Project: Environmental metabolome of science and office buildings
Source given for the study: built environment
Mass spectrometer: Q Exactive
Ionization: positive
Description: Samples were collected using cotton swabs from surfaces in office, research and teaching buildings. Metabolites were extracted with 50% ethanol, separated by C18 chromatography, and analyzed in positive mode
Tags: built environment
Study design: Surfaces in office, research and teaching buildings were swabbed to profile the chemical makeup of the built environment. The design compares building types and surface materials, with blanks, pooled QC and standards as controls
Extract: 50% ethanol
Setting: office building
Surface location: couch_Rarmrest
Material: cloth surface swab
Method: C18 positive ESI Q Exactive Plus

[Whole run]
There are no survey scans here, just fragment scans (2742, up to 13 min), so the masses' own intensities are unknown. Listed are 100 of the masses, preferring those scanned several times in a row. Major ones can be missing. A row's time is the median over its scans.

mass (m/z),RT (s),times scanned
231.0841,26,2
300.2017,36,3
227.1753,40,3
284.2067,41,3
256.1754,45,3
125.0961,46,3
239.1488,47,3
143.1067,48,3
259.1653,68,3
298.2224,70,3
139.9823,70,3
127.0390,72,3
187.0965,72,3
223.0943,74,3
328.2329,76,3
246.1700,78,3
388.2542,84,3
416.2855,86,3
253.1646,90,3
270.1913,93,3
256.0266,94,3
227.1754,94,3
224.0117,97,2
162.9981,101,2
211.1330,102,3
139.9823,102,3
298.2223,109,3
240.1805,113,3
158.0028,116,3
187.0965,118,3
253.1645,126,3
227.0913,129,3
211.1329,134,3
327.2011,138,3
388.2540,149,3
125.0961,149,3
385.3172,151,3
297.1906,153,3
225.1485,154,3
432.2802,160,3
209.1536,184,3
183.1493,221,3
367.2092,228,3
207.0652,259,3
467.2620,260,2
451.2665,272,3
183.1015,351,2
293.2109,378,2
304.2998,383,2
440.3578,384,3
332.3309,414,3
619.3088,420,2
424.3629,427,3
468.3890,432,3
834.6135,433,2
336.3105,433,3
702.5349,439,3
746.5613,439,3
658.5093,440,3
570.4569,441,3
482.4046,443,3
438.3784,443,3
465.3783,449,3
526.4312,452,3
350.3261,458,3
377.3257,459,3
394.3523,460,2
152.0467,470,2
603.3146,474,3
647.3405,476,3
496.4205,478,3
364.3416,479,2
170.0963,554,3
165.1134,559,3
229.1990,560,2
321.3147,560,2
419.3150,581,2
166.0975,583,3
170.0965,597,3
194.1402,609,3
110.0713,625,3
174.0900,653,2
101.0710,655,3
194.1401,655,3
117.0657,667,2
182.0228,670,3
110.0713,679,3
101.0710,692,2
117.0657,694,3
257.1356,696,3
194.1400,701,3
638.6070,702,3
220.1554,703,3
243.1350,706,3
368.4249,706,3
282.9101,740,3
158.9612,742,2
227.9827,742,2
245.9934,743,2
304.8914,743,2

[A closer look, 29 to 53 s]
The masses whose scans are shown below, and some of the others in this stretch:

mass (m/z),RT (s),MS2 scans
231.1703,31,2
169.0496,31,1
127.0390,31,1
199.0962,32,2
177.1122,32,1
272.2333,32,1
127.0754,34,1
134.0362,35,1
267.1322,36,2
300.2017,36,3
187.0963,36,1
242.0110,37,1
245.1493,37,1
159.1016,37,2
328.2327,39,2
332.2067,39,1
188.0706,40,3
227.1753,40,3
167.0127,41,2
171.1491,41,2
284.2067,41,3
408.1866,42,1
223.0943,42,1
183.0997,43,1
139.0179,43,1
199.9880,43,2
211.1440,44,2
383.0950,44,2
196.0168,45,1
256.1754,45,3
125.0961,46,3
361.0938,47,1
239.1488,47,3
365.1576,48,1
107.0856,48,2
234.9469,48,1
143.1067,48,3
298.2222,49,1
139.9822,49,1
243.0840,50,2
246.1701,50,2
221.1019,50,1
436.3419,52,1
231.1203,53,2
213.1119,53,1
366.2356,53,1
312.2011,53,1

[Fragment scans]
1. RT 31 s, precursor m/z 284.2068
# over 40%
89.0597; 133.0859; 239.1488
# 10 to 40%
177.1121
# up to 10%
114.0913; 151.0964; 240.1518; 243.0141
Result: [M+NH4]+ of C12H26O6; best candidate, uncertain: 3,6,9,12,15-Pentaoxaheptadecan-1-ol, CCOCCOCCOCCOCCOCCO. Likely class: Organooxygen compounds.
Peak assignments:
239.1488 C10H23O6+ loss of C2H7N
151.0964 C6H15O4+
133.0859 C6H13O3+
89.0597 C4H9O2+
Possible structures for C12H26O6 [M+NH4]+ (probability):
3,6,9,12,15-Pentaoxaheptadecan-1-ol, CCOCCOCCOCCOCCOCCO 0.55
something else 0.45

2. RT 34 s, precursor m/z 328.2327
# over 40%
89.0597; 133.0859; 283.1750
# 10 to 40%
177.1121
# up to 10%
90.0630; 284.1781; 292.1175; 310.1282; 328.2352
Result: C14H34NO7+; most likely C14H30O7 as [M+NH4]+. No structure assigned. Likely class: Organooxygen compounds.
Peak assignments:
328.2352 precursor
283.1750 C12H27O7+ loss of C2H7N
177.1121 C8H17O4+
133.0859 C6H13O3+
89.0597 C4H9O2+
Possible structures for C14H30O7 [M+NH4]+ (probability):
CCOCCOCCOCCOCCOCCOCCO 0.12
CCC(O)COCCOCCOCCOCCOCCO 0.03
something else 0.85

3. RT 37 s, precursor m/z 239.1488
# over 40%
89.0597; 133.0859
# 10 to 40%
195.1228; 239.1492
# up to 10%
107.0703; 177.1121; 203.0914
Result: [M+H]+ of C10H22O6, probably pentaethylene glycol, OCCOCCOCCOCCOCCO. Likely class: Organooxygen compounds.
Peak assignments:
239.1492 precursor
195.1228 C8H19O5+ loss of C2H4O
177.1121 C8H17O4+ (piece *CCOCCOCCOCCO)
133.0859 C6H13O3+ (piece *CCOCCOCCO)
107.0703 C4H11O3+ (piece *OCCOCCO)
89.0597 C4H9O2+ (piece *CCOCCO)
Possible structures for C10H22O6 [M+H]+ (probability):
pentaethylene glycol, OCCOCCOCCOCCOCCO 0.89
something else 0.11

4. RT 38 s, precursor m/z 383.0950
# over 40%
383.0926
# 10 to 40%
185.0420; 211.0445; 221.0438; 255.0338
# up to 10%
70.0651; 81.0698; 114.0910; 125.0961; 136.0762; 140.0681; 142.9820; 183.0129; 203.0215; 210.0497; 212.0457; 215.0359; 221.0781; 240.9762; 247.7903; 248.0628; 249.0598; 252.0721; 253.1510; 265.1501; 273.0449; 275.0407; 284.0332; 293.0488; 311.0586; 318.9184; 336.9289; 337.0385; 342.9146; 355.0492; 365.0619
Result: C15H20NaO10+; most likely C15H20O10 as [M+Na]+. No structure assigned. A better scan would help confirm this.
Peak assignments:
383.0926 precursor
293.0488 C8H14NaO10+ loss of C7H6
255.0338 C7H11O10+
249.0598 C9H13O8+
221.0781 C10H14NaO4+
221.0438 C11H9O5+
211.0445 C6H11O8+
185.0420 C6H10NaO5+
183.0129 C4H7O8+
125.0961 C8H13O+
81.0698 C6H9+
Possible structures for C15H20O10 [M+Na]+ (probability):
Benzoic acid + 1O, 2MeO, O-Hex, COc1cc(C(=O)OC2OC(CO)C(O)C(O)C2O)cc(OC)c1O 0.10
Glucosyringic acid, COc1cc(C(=O)O)cc(OC)c1OC1OC(CO)C(O)C(O)C1O 0.08
COc1cc(C(=O)OC2OC(CO)C(O)C(O)C2O)cc(O)c1OC 0.03
something else 0.79

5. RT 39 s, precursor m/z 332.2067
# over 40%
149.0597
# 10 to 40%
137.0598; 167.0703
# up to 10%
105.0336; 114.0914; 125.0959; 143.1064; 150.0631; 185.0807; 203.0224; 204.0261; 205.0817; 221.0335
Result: C16H30NO6+; most likely C16H26O6 as [M+NH4]+. No structure assigned. A better scan would help confirm this.
Peak assignments:
185.0807 C9H13O4+
167.0703 C9H11O3+
149.0597 C9H9O2+
143.1064 C8H15O2+
137.0598 C8H9O2+
125.0959 C8H13O+
105.0336 C7H5O+

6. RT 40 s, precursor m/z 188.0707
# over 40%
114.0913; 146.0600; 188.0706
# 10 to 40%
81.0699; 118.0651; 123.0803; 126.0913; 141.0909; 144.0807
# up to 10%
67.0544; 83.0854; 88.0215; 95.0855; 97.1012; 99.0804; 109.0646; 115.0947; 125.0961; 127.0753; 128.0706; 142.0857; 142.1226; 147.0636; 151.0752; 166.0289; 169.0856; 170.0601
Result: Composition C11H10NO2+; not identified further.
Peak assignments:
188.0706 precursor
170.0601 C11H8NO+ loss of H2O
146.0600 C9H8NO+ loss of C2H2O
144.0807 C10H10N+ loss of CO2
118.0651 C8H8N+ loss of C3H2O2
67.0544 C5H7+

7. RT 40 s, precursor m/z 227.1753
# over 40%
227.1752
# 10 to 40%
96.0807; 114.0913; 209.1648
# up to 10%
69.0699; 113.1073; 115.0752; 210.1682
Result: Composition C12H23N2O2+; not identified further.
Peak assignments:
227.1752 precursor
209.1648 C12H21N2O+ loss of H2O
115.0752 C6H11O2+
114.0913 C6H12NO+
113.1073 C6H13N2+
96.0807 C6H10N+
69.0699 C5H9+

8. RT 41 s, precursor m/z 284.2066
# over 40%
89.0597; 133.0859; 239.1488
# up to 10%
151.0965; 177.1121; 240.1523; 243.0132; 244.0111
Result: [M+NH4]+ of C12H26O6; best candidate, uncertain: 3,6,9,12,15-Pentaoxaheptadecan-1-ol, CCOCCOCCOCCOCCOCCO. Likely class: Organooxygen compounds.
Peak assignments:
239.1488 C10H23O6+ loss of C2H7N
151.0965 C6H15O4+
133.0859 C6H13O3+
89.0597 C4H9O2+
Possible structures for C12H26O6 [M+NH4]+ (probability):
3,6,9,12,15-Pentaoxaheptadecan-1-ol, CCOCCOCCOCCOCCOCCO 0.54
something else 0.46

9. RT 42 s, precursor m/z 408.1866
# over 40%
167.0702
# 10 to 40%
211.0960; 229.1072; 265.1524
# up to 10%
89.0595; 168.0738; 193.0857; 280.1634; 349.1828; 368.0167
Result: [M+NH4]+ of C17H26O10; a weak lead is COc1cc(CC(O)CO)cc(OC)c1OC1OC(CO)C(O)C(O)C1O or something close to it.
Peak assignments:
229.1072 C11H17O5+
211.0960 C11H15O4+
193.0857 C11H13O3+
167.0702 C9H11O3+
89.0595 C4H9O2+

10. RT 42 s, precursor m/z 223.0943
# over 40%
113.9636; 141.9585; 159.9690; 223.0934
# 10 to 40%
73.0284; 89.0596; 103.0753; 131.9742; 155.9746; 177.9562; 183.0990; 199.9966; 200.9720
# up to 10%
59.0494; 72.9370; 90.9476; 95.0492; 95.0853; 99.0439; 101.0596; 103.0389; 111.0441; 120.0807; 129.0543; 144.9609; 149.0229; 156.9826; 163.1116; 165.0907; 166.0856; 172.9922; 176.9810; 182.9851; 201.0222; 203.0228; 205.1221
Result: Tentative composition C10H16NaO4+. This ion alone may not settle the call. Much of the strong signal is not assigned to this ion.

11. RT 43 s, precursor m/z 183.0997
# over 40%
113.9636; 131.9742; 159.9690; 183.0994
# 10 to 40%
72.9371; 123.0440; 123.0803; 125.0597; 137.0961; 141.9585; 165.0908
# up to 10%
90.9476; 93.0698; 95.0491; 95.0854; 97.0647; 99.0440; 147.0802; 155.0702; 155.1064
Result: Fragments with one fitting formula: 155.1064 C9H15O2+, 155.0702 C8H11O3+, 137.0961 C9H13O+, 125.0597 C7H9O2+, 123.0803 C8H11O+, 123.0440 C7H7O2+, 99.0440 C5H7O2+, 97.0647 C6H9O+, 95.0854 C7H11+, 95.0491 C6H7O+, 93.0698 C7H9+.

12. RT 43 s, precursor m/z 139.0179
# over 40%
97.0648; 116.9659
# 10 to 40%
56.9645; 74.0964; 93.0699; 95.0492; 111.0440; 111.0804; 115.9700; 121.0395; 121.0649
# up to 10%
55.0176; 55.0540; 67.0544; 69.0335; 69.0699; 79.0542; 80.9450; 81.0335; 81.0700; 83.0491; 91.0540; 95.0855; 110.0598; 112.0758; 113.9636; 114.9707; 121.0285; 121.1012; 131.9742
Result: No annotation.

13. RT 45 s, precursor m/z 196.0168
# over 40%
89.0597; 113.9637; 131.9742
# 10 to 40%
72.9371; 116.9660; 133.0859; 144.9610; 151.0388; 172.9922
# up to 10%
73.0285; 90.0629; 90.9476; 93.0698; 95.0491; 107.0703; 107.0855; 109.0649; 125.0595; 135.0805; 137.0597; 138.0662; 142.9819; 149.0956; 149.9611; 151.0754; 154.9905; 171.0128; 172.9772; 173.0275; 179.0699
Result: Reads as metal adduct ion.

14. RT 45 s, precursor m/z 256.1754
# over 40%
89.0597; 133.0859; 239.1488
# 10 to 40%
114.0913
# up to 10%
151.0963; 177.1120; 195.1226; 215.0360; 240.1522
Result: Appears at about the same time as scan 3, and the two masses fit one molecule, C10H22O6, as [M+H]+ there and [M+NH4]+ here. [M+NH4]+ of C10H22O6, probably pentaethylene glycol, OCCOCCOCCOCCOCCO. Likely class: Organooxygen compounds.
Peak assignments:
239.1488 C10H23O6+ loss of NH3
195.1226 C8H19O5+ (piece *OCCOCCOCCOCCO)
177.1120 C8H17O4+ (piece *CCOCCOCCOCCO)
151.0963 C6H15O4+ (piece *OCCOCCOCCO)
133.0859 C6H13O3+ (piece *CCOCCOCCO)
89.0597 C4H9O2+ (piece *CCOCCO)
Possible structures for C10H22O6 [M+NH4]+ (probability):
pentaethylene glycol, OCCOCCOCCOCCOCCO 0.89
something else 0.11

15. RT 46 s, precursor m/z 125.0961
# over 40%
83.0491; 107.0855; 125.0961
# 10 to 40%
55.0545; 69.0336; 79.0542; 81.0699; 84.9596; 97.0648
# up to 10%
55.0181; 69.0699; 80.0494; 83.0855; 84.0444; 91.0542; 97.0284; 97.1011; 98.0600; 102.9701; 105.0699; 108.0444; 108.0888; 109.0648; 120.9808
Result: Composition C8H13O+; not identified further.
Peak assignments:
125.0961 precursor
109.0648 C7H9O+ loss of CH4
107.0855 C8H11+ loss of H2O
97.1011 C7H13+ loss of CO
97.0648 C6H9O+ loss of C2H4
91.0542 C7H7+
83.0855 C6H11+ loss of C2H2O
83.0491 C5H7O+ loss of C3H6
81.0699 C6H9+ loss of C2H4O
79.0542 C6H7+ loss of C2H6O
69.0699 C5H9+ loss of C3H4O
69.0336 C4H5O+ loss of C4H8
55.0545 C4H7+ loss of C4H6O
55.0181 C3H3O+ loss of C5H10

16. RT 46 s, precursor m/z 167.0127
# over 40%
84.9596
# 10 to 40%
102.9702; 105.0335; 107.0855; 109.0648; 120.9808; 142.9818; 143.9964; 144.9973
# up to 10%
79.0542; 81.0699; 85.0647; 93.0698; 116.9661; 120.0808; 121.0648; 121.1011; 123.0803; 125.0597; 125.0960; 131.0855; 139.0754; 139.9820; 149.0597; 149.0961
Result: Reads as inorganic or metal-containing ion. A better scan would help confirm this.

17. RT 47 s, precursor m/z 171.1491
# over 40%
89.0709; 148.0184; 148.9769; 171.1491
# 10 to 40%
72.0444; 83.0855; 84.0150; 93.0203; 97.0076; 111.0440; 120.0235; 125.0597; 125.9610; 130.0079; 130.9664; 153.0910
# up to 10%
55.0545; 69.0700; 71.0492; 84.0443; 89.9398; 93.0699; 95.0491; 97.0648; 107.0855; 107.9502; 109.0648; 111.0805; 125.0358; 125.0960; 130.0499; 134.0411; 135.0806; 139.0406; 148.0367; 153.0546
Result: Composition C9H19N2O+; not identified further. A better scan would help confirm this. Much of the strong signal is not assigned to this ion.

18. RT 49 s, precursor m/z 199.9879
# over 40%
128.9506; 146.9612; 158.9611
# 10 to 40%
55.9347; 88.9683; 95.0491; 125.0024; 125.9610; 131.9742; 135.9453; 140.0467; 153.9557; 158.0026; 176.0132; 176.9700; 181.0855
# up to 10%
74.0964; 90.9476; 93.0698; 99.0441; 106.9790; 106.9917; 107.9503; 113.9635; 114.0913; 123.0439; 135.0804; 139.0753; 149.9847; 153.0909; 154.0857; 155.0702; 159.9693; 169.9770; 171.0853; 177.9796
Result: Reads as iron adduct ion (FeC5H8N2O3+).

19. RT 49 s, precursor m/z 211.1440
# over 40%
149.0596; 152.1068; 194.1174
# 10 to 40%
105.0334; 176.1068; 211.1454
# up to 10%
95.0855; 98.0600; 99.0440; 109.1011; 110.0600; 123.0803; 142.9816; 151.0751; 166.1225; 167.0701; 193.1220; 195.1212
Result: Composition C11H19N2O2+; not identified further.
Peak assignments:
211.1454 precursor
194.1174 C11H16NO2+ loss of NH3
176.1068 C11H14NO+ loss of H2O + NH3
166.1225 C10H16NO+ loss of CH3NO
152.1068 C9H14NO+ loss of C2H5NO
151.0751 C9H11O2+ loss of C2H8N2
123.0803 C8H11O+ loss of C3H8N2O
110.0600 C6H8NO+
109.1011 C8H13+
105.0334 C7H5O+
99.0440 C5H7O2+
98.0600 C5H8NO+
95.0855 C7H11+

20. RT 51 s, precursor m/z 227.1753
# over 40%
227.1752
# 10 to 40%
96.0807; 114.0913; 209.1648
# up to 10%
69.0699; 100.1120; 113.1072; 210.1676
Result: Composition C12H23N2O2+; not identified further.
Peak assignments:
227.1752 precursor
209.1648 C12H21N2O+ loss of H2O
114.0913 C6H12NO+
113.1072 C6H13N2+
100.1120 C6H14N+
96.0807 C6H10N+
69.0699 C5H9+

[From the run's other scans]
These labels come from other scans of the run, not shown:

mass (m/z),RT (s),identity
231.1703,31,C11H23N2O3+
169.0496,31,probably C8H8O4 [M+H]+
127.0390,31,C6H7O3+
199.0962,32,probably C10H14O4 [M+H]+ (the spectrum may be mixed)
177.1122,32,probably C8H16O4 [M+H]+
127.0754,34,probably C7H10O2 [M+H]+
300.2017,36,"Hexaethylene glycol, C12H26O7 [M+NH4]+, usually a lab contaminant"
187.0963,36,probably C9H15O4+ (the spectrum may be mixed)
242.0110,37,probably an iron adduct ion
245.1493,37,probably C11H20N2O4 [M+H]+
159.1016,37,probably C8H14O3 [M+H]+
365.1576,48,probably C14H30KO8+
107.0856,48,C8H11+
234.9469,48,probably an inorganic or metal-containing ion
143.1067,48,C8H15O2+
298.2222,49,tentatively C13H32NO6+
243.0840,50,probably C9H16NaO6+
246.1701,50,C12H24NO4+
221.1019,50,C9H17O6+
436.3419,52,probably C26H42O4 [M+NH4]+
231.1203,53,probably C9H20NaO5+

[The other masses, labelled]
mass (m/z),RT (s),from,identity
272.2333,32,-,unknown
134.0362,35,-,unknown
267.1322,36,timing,probably [M+Na]+ of the molecule that gives 245.1493 (C11H20N2O4)
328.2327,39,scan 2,probably C14H30O7 [M+NH4]+
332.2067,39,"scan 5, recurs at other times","probably C16H26O6 [M+NH4]+ (perhaps background, or a peak's tail)"
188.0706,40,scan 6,C11H10NO2+
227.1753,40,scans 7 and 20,C12H23N2O2+
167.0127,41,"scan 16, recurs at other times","probably an inorganic or metal-containing ion (perhaps background, or a peak's tail)"
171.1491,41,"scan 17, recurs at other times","probably C9H19N2O+ (the spectrum may be mixed) (perhaps background, or a peak's tail)"
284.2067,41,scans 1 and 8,"tentatively 3,6,9,12,15-Pentaoxaheptadecan-1-ol, C12H26O6 [M+NH4]+, usually a lab contaminant"
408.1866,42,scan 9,"tentatively COc1cc(CC(O)CO)cc(OC)c1OC1OC(CO)C(O)C(O)C1O or an isomer, C17H26O10 [M+NH4]+"
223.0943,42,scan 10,tentatively C10H16NaO4+ (the spectrum may be mixed)
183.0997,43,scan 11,unknown
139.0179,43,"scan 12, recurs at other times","unknown (perhaps background, or a peak's tail)"
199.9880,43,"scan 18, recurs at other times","probably an iron adduct ion (perhaps background, or a peak's tail)"
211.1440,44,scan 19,C11H19N2O2+
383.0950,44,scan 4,probably C15H20O10 [M+Na]+
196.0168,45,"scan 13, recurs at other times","probably a metal adduct ion (perhaps background, or a peak's tail)"
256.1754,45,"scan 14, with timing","probably [M+NH4]+ of the molecule that gives 239.1488 (likely pentaethylene glycol), usually a lab contaminant"
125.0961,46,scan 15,C8H13O+
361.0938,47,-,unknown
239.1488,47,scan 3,"likely pentaethylene glycol, C10H22O6 [M+H]+, usually a lab contaminant"
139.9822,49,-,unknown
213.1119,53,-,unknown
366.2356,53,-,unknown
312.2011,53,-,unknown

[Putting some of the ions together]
- At 37 s, 2 masses probably come from one molecule, C11H20N2O4: 245.1493 [M+H]+ and 267.1322 [M+Na]+.
- At 47 s, 2 masses probably come from one molecule, likely pentaethylene glycol (C10H22O6), usually a lab contaminant: 239.1488 [M+H]+ and 256.1754 [M+NH4]+.